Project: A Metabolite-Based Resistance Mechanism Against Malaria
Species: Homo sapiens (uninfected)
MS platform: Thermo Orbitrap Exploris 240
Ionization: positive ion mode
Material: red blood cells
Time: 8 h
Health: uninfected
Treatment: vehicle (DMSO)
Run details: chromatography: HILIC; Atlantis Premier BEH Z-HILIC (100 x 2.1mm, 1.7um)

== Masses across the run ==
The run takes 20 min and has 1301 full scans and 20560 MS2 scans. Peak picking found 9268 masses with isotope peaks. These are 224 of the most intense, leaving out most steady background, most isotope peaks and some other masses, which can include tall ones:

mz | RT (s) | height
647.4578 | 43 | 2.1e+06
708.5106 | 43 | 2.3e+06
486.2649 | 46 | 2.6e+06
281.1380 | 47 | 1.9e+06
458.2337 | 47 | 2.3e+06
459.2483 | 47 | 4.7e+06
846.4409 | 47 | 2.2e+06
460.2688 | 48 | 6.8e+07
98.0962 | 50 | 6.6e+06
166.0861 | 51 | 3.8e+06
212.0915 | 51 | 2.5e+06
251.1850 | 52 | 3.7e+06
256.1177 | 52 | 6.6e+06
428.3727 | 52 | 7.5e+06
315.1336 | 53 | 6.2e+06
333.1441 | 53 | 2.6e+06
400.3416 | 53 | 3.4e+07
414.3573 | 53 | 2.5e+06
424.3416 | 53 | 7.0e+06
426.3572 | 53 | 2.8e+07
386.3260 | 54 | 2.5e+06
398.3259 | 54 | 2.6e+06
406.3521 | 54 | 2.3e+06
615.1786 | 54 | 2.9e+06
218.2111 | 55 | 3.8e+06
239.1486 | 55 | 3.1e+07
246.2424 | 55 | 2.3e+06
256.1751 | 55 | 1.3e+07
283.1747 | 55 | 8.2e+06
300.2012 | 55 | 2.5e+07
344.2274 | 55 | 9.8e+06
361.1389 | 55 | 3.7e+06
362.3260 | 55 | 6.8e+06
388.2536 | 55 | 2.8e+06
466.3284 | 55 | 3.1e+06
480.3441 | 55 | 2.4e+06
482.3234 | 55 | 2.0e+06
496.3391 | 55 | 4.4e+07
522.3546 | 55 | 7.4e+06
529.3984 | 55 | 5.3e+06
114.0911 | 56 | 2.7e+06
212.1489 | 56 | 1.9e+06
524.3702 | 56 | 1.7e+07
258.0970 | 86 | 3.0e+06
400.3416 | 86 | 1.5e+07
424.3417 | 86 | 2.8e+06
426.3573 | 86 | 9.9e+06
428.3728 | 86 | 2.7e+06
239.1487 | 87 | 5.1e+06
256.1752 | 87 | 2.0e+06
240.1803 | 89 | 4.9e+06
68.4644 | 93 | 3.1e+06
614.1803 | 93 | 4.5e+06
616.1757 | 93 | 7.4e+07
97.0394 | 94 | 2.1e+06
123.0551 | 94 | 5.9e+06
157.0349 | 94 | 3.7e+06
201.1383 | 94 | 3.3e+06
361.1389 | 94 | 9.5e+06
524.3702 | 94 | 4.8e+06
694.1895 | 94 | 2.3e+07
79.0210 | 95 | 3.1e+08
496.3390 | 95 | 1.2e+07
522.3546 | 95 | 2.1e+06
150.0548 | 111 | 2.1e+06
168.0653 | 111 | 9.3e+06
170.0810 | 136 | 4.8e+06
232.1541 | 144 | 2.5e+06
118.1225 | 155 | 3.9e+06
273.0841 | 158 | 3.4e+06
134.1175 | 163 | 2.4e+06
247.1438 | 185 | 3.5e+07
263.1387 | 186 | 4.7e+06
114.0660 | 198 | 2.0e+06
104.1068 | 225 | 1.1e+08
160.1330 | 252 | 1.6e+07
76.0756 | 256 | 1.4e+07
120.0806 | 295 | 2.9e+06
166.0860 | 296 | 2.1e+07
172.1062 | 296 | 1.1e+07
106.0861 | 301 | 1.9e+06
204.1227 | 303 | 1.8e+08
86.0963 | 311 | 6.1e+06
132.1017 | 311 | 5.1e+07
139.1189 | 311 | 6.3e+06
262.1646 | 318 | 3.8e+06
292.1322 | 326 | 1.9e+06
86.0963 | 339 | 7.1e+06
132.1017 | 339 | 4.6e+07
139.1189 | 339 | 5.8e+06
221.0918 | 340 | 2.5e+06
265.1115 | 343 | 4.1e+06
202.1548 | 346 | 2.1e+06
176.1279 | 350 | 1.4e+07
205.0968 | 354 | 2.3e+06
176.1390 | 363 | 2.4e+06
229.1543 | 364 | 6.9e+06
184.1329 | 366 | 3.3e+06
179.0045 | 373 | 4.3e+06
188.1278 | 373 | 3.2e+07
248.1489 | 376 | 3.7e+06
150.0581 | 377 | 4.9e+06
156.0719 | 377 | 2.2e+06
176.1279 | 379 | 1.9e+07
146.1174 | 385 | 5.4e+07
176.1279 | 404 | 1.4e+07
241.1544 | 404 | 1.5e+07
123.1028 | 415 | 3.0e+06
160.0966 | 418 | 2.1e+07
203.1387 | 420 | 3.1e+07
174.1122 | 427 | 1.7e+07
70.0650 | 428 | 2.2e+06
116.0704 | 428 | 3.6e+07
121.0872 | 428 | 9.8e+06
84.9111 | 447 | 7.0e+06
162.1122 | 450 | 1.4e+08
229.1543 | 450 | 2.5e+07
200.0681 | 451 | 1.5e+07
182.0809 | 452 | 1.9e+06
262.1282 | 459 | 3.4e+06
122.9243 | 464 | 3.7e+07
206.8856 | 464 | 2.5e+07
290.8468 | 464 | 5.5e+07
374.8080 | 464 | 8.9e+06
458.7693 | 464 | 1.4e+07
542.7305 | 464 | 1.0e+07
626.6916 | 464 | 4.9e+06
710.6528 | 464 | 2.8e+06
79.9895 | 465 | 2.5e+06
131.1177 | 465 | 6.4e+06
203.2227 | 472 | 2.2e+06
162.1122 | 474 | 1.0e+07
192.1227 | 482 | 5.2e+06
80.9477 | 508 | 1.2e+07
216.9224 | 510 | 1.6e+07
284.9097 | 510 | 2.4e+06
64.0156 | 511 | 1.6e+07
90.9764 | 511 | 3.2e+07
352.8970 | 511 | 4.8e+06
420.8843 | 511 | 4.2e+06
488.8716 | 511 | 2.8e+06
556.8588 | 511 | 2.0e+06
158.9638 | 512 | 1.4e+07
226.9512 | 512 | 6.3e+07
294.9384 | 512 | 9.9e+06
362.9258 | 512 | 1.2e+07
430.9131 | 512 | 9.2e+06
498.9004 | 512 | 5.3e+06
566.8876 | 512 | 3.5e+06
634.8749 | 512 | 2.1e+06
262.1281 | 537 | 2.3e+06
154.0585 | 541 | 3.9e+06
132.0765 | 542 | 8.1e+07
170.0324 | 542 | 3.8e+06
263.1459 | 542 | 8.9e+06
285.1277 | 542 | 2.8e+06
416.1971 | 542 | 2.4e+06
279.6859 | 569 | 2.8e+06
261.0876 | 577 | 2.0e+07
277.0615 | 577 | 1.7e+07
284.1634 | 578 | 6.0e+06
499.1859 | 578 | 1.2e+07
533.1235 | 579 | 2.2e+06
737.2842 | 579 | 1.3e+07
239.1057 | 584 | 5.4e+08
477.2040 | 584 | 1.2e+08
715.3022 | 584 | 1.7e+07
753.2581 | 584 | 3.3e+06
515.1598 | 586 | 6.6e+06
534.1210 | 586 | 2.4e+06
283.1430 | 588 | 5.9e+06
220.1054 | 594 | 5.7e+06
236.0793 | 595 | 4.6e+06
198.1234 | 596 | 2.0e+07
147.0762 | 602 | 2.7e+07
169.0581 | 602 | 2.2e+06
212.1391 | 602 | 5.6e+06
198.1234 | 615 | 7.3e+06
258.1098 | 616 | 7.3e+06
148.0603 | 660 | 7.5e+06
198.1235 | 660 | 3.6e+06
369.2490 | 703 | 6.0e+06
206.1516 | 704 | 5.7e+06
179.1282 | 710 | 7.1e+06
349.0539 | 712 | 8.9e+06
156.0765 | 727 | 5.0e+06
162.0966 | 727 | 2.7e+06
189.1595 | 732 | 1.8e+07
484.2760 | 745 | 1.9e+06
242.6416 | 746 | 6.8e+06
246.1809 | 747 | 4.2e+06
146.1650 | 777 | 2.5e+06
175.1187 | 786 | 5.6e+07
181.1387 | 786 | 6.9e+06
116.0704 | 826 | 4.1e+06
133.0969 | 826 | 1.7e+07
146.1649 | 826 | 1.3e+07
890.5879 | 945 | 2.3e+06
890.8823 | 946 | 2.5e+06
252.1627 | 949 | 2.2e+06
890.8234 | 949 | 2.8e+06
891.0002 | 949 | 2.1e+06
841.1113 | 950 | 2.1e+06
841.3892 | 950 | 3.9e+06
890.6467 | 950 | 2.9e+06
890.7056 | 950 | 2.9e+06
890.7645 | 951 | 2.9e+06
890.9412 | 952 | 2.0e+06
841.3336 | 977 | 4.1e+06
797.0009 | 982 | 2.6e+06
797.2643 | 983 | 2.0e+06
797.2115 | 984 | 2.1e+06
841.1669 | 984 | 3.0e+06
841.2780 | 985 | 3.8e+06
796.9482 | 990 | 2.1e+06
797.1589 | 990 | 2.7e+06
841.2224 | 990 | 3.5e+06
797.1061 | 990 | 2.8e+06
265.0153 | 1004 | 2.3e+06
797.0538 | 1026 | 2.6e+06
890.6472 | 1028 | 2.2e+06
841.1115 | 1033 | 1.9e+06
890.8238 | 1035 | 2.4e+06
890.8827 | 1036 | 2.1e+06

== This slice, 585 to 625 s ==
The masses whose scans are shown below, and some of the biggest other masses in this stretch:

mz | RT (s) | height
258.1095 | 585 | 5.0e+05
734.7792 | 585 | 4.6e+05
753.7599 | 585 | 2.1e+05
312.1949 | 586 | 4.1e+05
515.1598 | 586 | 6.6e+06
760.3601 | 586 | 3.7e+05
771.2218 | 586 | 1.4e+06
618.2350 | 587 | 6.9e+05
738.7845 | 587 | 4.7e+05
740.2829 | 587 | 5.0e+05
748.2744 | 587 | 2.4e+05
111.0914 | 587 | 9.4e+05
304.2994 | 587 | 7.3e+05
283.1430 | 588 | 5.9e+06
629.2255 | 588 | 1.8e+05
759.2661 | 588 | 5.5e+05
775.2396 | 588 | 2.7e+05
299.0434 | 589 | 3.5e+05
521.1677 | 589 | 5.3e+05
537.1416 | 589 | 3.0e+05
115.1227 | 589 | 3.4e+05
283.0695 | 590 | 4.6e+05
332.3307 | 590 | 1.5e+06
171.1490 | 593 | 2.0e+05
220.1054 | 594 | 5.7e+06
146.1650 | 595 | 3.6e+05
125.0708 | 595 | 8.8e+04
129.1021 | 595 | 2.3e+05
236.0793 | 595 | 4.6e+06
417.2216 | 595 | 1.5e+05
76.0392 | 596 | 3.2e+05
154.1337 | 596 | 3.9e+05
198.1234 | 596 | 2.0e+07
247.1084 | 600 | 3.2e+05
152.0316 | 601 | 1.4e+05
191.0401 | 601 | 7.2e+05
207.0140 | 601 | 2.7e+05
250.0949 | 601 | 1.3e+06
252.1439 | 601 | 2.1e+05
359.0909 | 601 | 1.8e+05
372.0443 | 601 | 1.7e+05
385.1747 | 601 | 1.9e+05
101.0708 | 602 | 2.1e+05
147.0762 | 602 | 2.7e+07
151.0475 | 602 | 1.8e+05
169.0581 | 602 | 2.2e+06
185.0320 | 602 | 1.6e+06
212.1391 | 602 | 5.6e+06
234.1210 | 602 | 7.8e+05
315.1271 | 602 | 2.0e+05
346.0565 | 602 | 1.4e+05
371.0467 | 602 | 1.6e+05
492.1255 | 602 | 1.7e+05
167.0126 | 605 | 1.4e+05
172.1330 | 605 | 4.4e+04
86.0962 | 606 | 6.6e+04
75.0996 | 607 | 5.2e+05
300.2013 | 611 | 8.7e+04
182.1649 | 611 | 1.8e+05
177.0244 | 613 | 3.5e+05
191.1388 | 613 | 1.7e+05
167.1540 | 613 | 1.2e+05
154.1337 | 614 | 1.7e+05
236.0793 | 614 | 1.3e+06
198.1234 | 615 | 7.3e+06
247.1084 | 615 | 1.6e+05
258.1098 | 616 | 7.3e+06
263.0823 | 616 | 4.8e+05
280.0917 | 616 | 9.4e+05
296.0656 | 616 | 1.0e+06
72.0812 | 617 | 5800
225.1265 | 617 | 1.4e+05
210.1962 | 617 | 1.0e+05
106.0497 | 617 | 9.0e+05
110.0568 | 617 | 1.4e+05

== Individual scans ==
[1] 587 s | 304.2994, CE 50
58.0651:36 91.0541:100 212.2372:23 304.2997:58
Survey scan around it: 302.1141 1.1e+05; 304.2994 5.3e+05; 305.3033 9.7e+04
Benzododecinium, CCCCCCCCCCCC[N+](C)(C)Cc1ccccc1 or a close isomer (C21H38N, [M]+). Class: Benzene and substituted derivatives.
Assigned peaks: 58.0651 C3H8N+; 91.0541 C7H7+; 212.2372 C14H30N+; 304.2997 precursor

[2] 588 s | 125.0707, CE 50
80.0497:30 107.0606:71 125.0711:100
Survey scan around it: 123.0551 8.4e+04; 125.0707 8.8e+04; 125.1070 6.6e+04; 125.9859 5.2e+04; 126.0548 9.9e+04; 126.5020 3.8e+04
C6H9N2O+; most likely C6H8N2O as [M+H]+. No structure assigned.
Assigned peaks: 80.0497 C5H6N+; 107.0606 C6H7N2+; 125.0711 precursor
Structure candidates for C6H8N2O [M+H]+, most likely first: 2,4-diaminophenol, Nc1ccc(O)c(N)c1: 0.23; 4-aminopyridine-3-methanol, Nc1ccncc1CO: 0.11; 1H-1,4-diazepin-2-ylmethanol, OCC1=CN=CC=CN1: 0.07; 5-Methyl-2-pyrazinemethanol, Cc1cnc(CO)cn1: 0.04; something else: 0.55

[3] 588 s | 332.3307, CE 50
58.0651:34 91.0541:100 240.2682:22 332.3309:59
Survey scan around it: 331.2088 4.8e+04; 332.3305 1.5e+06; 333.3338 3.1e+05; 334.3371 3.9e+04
The ion is C23H42N+. Class: Benzene and substituted derivatives.
Assigned peaks: 58.0651 C3H8N+; 91.0541 C7H7+; 240.2682 C16H34N+; 332.3309 precursor

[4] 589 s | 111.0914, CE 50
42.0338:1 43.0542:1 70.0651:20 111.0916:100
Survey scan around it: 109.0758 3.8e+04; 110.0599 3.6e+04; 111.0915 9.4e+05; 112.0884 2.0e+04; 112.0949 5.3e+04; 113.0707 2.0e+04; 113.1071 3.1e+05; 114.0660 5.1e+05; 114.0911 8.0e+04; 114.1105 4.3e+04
The ion is C6H11N2+.
Assigned peaks: 42.0338 C2H4N+; 43.0542 C3H7+; 70.0651 C4H8N+; 111.0916 precursor

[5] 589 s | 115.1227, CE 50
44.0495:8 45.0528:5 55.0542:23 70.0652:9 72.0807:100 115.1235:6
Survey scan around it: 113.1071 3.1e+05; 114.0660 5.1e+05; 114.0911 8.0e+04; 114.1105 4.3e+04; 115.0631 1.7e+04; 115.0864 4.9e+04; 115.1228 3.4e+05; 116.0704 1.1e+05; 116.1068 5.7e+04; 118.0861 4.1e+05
C6H15N2+; most likely C6H14N2 as [M+H]+. No structure assigned.
Assigned peaks: 44.0495 C2H6N+; 55.0542 C4H7+; 70.0652 C4H8N+; 72.0807 C4H10N+; 115.1235 precursor
Structure candidates for C6H14N2 [M+H]+, most likely first: 2,4,5-trimethylimidazolidine, CC1NC(C)C(C)N1: 0.05; 2-methyl-1,3-diazepane, CC1NCCCCN1: 0.04; N'-ethenylbutane-1,4-diamine, C=CNCCCCN: 0.04; 2-(aziridin-1-yl)-2-methylpropan-1-amine, CC(C)(CN)N1CC1: 0.03; something else: 0.84

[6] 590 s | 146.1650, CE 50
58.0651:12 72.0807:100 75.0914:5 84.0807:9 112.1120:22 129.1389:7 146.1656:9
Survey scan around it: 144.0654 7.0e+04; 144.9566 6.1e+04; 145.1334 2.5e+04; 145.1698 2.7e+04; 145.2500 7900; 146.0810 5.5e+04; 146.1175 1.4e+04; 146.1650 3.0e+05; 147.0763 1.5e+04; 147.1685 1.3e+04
spermidine, C7H19N3, [M+H]+, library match (level 2). SMILES NCCCCNCCCN. Belongs to Organic nitrogen compounds / Organonitrogen compounds.
Assigned peaks: 58.0651 C3H8N+; 72.0807 C4H10N+ from *CCCCN; 75.0914 C3H11N2+; 129.1389 C7H17N2+; 146.1656 precursor

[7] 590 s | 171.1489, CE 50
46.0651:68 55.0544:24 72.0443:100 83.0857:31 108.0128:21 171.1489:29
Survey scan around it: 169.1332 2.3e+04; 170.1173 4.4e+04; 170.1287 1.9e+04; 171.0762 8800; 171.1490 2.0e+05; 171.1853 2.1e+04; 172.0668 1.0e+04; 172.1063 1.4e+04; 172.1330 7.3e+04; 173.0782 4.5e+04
C9H19N2O+; most likely C9H18N2O as [M+H]+. No structure assigned. Class: Organic carbonic acids and derivatives.
Assigned peaks: 46.0651 C2H8N+; 55.0544 C4H7+; 72.0443 C3H6NO+; 83.0857 C6H11+; 171.1489 precursor
Structure candidates for C9H18N2O [M+H]+, most likely first: 3-Cyclohexyl-1,1-dimethylurea, CN(C)C(=O)NC1CCCCC1: 0.15; 1-Cyclohexyl-3-ethylurea, CCNC(=O)NC1CCCCC1: 0.06; something else: 0.79

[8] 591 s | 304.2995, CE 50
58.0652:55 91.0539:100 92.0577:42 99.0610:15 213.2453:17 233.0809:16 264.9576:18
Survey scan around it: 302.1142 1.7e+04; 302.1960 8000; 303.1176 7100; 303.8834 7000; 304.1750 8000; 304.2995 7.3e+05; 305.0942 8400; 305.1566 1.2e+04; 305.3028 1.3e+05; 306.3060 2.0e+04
Benzododecinium, CCCCCCCCCCCC[N+](C)(C)Cc1ccccc1 or a close isomer (C21H38N, [M]+). Class: Benzene and substituted derivatives.
Assigned peaks: 58.0652 C3H8N+; 91.0539 C7H7+
Structure candidates for C21H38N [M]+, most likely first: Benzododecinium, CCCCCCCCCCCC[N+](C)(C)Cc1ccccc1: 0.48; something else: 0.52

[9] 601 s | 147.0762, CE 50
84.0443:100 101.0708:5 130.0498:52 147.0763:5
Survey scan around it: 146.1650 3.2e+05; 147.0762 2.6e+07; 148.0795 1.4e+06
Neutral formula C5H10N2O3 ([M+H]+); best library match Glutamine, SMILES NC(CCC(=N)O)C(=O)O. (Organic acids and derivatives > Carboxylic acids and derivatives).
Assigned peaks: 84.0443 C4H6NO+; 101.0708 C4H9N2O+; 130.0498 C5H8NO3+; 147.0763 precursor

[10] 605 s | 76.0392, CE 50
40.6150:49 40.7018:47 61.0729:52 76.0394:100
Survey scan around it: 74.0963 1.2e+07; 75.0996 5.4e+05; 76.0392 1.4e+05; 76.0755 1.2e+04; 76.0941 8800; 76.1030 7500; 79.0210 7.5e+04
Ion formula probably C2H6NO2+. This scan alone may not settle the call. Much of the strong signal is not assigned to this ion.

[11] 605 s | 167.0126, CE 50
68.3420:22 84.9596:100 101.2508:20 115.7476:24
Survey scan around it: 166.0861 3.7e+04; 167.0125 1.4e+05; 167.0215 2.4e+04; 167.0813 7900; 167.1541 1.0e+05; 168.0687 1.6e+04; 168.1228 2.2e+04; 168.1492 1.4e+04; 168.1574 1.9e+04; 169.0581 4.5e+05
Likely inorganic or metal-containing ion. This scan alone may not settle the call. The spectrum may be mixed.

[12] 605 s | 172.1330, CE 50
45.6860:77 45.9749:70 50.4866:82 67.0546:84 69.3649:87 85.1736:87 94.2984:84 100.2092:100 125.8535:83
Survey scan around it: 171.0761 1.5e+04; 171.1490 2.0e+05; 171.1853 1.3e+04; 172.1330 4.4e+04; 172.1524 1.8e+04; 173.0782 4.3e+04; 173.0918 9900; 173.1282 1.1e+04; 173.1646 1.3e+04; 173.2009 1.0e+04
The ion is C9H18NO2+. Much of the strong signal is not assigned to this ion.

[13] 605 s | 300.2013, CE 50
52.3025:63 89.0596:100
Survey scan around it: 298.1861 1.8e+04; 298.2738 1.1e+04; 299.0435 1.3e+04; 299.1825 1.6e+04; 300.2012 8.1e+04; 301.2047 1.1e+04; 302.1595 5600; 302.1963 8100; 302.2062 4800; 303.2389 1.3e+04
Ion formula probably C12H30NO7+. This ion alone may not settle the call.
Assigned peaks: 89.0596 C4H9O2+

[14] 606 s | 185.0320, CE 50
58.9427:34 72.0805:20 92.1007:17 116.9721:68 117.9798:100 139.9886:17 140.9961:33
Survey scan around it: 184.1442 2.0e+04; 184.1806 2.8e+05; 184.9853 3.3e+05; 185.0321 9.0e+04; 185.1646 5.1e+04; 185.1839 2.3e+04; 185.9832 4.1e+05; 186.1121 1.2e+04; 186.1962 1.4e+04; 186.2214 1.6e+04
Appears at about the same time as scan 9, and together they fit one molecule, C5H10N2O3, as [M+H]+ there and [M+K]+ here. So this ion is probably C5H10KN2O3+.

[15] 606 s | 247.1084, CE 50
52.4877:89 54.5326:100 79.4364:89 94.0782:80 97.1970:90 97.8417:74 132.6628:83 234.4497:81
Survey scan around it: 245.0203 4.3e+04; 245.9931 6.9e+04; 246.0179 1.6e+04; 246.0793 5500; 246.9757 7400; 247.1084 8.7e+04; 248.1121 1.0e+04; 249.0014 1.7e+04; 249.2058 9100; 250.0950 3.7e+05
The ion is C8H20N2NaO3S+. This scan alone may not settle the call. Much of the strong signal is not assigned to this ion.

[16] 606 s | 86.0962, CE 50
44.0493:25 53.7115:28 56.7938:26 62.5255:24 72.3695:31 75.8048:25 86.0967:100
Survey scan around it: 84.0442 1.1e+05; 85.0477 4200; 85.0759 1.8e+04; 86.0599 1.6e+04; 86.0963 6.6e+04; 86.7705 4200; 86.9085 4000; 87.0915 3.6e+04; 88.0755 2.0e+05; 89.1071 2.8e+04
The ion is C5H12N+. This scan alone may not settle the call.

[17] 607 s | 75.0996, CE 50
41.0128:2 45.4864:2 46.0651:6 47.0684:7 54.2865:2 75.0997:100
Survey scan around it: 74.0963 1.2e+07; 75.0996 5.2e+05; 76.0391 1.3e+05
The ion is C4H12N+. The selected precursor is its M+1 isotope peak.

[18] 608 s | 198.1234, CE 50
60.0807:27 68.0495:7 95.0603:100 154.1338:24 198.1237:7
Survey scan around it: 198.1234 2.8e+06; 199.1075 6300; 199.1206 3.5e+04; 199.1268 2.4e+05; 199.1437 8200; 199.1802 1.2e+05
[M+H]+ of C9H15N3O2, probably Hercynine, C[N+](C)(C)C(Cc1cnc[nH]1)C(=O)[O-]. Class: Carboxylic acids and derivatives.
Assigned peaks: 60.0807 C3H10N+ protonated trimethylamine; 68.0495 C4H6N+; 95.0603 C5H7N2+; 154.1338 C8H16N3+; 198.1237 precursor
Structure candidates for C9H15N3O2 [M+H]+, most likely first: Hercynine, C[N+](C)(C)C(Cc1cnc[nH]1)C(=O)[O-]: 0.71; something else: 0.29

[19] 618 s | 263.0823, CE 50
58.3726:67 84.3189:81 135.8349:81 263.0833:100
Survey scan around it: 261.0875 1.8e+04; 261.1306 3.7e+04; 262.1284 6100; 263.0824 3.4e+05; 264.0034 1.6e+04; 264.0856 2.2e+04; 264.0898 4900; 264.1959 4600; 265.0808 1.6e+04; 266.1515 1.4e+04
The ion is C8H20KN2O3S+. This ion alone may not settle the call. Much of the strong signal is not assigned to this ion.

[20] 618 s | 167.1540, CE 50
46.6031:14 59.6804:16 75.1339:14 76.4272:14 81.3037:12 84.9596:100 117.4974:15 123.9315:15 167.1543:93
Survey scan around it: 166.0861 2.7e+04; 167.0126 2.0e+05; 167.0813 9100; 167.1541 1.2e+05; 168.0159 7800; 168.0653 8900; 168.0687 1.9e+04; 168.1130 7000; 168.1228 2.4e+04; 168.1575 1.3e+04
Likely inorganic or metal-containing ion. This scan alone may not settle the call. The spectrum may be mixed.

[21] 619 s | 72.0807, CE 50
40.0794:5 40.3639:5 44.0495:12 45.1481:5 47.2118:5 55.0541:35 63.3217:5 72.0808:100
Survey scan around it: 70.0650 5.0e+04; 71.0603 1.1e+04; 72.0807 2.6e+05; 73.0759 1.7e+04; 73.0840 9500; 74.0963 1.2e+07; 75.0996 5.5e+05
C4H10N+; most likely C4H9N as [M+H]+. No structure assigned.
Assigned peaks: 44.0495 C2H6N+; 55.0541 C4H7+; 72.0808 precursor
Structure candidates, most likely first: Pyrrolidine, C1CCNC1 as [M+H]+: 0.22; 1-aminobutan-2-ol, CCC(O)CN as [M+H-H2O]+: 0.03; something else: 0.75

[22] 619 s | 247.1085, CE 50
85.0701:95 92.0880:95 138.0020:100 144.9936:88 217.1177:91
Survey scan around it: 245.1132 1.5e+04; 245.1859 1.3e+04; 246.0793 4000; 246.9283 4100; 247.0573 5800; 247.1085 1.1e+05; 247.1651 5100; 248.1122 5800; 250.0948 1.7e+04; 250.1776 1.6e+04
The ion is C8H20N2NaO3S+. This ion alone may not settle the call. Much of the strong signal is not assigned to this ion.

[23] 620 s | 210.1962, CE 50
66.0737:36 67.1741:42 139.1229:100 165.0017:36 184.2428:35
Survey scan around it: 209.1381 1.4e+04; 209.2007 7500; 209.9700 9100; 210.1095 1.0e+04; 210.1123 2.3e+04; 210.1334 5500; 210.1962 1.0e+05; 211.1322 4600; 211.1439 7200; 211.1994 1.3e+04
Ion formula probably C12H24N3+. Much of the strong signal is not assigned to this ion.

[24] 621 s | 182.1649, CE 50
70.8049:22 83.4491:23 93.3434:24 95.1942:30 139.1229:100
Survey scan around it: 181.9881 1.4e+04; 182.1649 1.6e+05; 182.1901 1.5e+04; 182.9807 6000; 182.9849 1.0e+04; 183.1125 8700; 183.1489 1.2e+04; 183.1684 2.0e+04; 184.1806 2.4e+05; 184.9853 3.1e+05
The ion is C10H20N3+. This scan alone may not settle the call.
Assigned peaks: 139.1229 C8H15N2+

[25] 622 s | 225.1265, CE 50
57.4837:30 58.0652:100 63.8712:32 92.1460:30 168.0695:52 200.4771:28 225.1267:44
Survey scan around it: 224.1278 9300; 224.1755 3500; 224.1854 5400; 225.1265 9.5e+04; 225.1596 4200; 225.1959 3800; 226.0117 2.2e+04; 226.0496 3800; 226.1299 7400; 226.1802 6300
The ion is C8H21N2O3S+. Class: Organic sulfonic acids and derivatives.
Assigned peaks: 58.0652 C3H8N+; 168.0695 C5H14NO3S+; 225.1267 precursor

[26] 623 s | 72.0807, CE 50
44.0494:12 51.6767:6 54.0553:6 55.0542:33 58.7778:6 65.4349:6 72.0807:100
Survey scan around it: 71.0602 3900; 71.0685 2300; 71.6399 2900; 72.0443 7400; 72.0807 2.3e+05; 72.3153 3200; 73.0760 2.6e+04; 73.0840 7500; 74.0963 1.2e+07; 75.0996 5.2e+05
C4H10N+; most likely C4H9N as [M+H]+. No structure assigned.
Assigned peaks: 44.0494 C2H6N+; 55.0542 C4H7+; 72.0807 precursor
Structure candidates for C4H9N [M+H]+, most likely first: Pyrrolidine, C1CCNC1: 0.18; something else: 0.82

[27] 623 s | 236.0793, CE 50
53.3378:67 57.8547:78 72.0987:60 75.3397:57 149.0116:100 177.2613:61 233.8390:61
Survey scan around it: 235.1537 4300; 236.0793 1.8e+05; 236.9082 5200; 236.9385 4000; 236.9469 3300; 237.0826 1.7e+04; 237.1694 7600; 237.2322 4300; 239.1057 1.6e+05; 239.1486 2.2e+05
This mass peaks at the same time as that of scan 18, and together they fit one molecule, C9H15N3O2, as [M+H]+ there and [M+K]+ here. So this ion is probably C9H15KN3O2+.

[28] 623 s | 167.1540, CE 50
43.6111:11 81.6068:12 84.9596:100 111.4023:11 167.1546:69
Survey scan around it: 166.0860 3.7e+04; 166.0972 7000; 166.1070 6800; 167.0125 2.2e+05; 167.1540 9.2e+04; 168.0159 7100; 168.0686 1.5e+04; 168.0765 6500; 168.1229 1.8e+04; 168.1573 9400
Likely inorganic or metal-containing ion. This scan alone may not settle the call. The spectrum may be mixed.

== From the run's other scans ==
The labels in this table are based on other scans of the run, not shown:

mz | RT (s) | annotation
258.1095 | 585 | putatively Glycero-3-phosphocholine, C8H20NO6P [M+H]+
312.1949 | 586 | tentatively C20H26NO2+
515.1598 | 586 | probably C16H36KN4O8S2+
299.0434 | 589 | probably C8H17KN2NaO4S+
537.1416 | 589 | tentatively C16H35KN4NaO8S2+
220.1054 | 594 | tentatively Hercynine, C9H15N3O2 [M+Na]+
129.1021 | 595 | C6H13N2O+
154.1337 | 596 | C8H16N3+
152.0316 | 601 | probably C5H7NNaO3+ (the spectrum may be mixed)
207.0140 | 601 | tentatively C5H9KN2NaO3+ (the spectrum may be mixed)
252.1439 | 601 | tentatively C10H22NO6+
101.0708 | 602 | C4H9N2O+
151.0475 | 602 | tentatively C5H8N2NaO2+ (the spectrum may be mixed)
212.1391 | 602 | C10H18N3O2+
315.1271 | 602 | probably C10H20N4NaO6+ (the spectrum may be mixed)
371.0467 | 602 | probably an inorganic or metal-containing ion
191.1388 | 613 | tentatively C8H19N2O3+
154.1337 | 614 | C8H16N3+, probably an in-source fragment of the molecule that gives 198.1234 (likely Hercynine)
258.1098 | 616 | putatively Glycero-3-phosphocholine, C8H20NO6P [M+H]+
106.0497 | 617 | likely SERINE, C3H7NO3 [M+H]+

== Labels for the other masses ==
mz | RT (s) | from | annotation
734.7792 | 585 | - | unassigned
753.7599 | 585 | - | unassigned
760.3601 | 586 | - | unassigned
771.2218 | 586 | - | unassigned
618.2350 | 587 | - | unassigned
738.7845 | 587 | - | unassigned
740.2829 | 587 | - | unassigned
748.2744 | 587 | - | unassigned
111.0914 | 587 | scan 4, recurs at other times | C6H11N2+ (perhaps background, or a peak's tail)
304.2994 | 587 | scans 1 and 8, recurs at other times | Benzododecinium or an isomer, C21H38N [M]+, usually a lab contaminant (perhaps background, or a peak's tail)
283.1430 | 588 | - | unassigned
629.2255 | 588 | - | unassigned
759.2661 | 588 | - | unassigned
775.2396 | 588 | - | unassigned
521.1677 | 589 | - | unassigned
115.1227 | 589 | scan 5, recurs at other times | probably C6H14N2 [M+H]+ (perhaps background, or a peak's tail)
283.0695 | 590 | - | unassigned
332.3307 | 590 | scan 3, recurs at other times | C23H42N+ (perhaps background, or a peak's tail)
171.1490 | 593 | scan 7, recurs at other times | probably C9H18N2O [M+H]+ (perhaps background, or a peak's tail)
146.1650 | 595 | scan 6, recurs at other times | putatively spermidine, C7H19N3 [M+H]+ (perhaps background, or a peak's tail)
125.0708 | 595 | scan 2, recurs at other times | probably C6H8N2O [M+H]+ (perhaps background, or a peak's tail)
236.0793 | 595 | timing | probably [M+K]+ of the molecule that gives 220.1054 (tentatively Hercynine)
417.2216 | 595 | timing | probably [2M+Na]+ of the molecule that gives 220.1054 (tentatively Hercynine)
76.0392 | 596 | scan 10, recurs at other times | tentatively C2H6NO2+ (the spectrum may be mixed) (perhaps background, or a peak's tail)
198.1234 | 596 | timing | probably [M+H]+ of the molecule that gives 220.1054 (tentatively Hercynine)
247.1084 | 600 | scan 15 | probably C8H20N2NaO3S+ (the spectrum may be mixed)
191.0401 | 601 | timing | probably [M+2Na-H]+ of the molecule that gives 147.0762 (putatively Glutamine)
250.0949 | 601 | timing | probably [M+K]+ of the molecule that gives 212.1391 (C10H17N3O2)
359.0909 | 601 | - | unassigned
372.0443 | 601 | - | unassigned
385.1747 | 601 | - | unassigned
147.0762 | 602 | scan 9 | putatively Glutamine, C5H10N2O3 [M+H]+
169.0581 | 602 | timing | probably [M+Na]+ of the molecule that gives 147.0762 (putatively Glutamine)
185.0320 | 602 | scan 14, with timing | probably [M+K]+ of the molecule that gives 147.0762 (putatively Glutamine)
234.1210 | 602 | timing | probably [M+Na]+ of the molecule that gives 212.1391 (C10H17N3O2)
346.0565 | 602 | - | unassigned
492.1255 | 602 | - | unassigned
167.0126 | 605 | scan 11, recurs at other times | probably an inorganic or metal-containing ion (perhaps background, or a peak's tail)
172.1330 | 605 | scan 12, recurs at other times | probably C9H18NO2+ (the spectrum may be mixed) (perhaps background, or a peak's tail)
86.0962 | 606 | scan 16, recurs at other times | probably C5H12N+ (perhaps background, or a peak's tail)
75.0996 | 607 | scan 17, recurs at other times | perhaps an isotope peak of C4H12N+ (perhaps background, or a peak's tail)
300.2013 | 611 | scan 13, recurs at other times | tentatively C12H30NO7+ (perhaps background, or a peak's tail)
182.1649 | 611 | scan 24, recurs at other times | probably C10H20N3+ (perhaps background, or a peak's tail)
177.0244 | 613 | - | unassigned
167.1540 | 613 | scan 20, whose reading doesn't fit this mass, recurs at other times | unassigned (perhaps background, or a peak's tail)
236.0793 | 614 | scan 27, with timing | probably [M+K]+ of the molecule that gives 198.1234 (likely Hercynine)
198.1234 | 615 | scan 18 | likely Hercynine, C9H15N3O2 [M+H]+
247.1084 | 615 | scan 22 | probably C8H20N2NaO3S+ (the spectrum may be mixed)
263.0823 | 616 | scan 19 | probably C8H20KN2O3S+ (the spectrum may be mixed)
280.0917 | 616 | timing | probably [M+Na]+ of the molecule that gives 258.1098 (putatively Glycero-3-phosphocholine)
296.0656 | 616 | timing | probably [M+K]+ of the molecule that gives 258.1098 (putatively Glycero-3-phosphocholine)
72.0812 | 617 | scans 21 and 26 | probably C4H9N [M+H]+
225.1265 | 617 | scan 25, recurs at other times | C8H21N2O3S+ (perhaps background, or a peak's tail)
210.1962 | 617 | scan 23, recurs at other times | tentatively C12H24N3+ (the spectrum may be mixed) (perhaps background, or a peak's tail)
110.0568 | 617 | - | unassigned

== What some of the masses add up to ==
- At 594 s, 4 masses probably come from one molecule, tentatively Hercynine (C9H15N3O2): 220.1054 [M+Na]+, 198.1234 [M+H]+, 236.0793 [M+K]+ and 417.2216 [2M+Na]+.
- At 602 s, 4 masses probably come from one molecule, putatively Glutamine (C5H10N2O3): 147.0762 [M+H]+, 169.0581 [M+Na]+, 185.0320 [M+K]+ and 191.0401 [M+2Na-H]+.
- At 602 s, 3 masses probably come from one molecule, C10H17N3O2: 212.1391 [M+H]+, 234.1210 [M+Na]+ and 250.0949 [M+K]+.
- At 615 s, 3 masses probably come from one molecule, likely Hercynine (C9H15N3O2): 198.1234 [M+H]+, 236.0793 [M+K]+ and 154.1337 fragment.
- At 616 s, 3 masses probably come from one molecule, putatively Glycero-3-phosphocholine (C8H20NO6P): 258.1098 [M+H]+, 280.0917 [M+Na]+ and 296.0656 [M+K]+.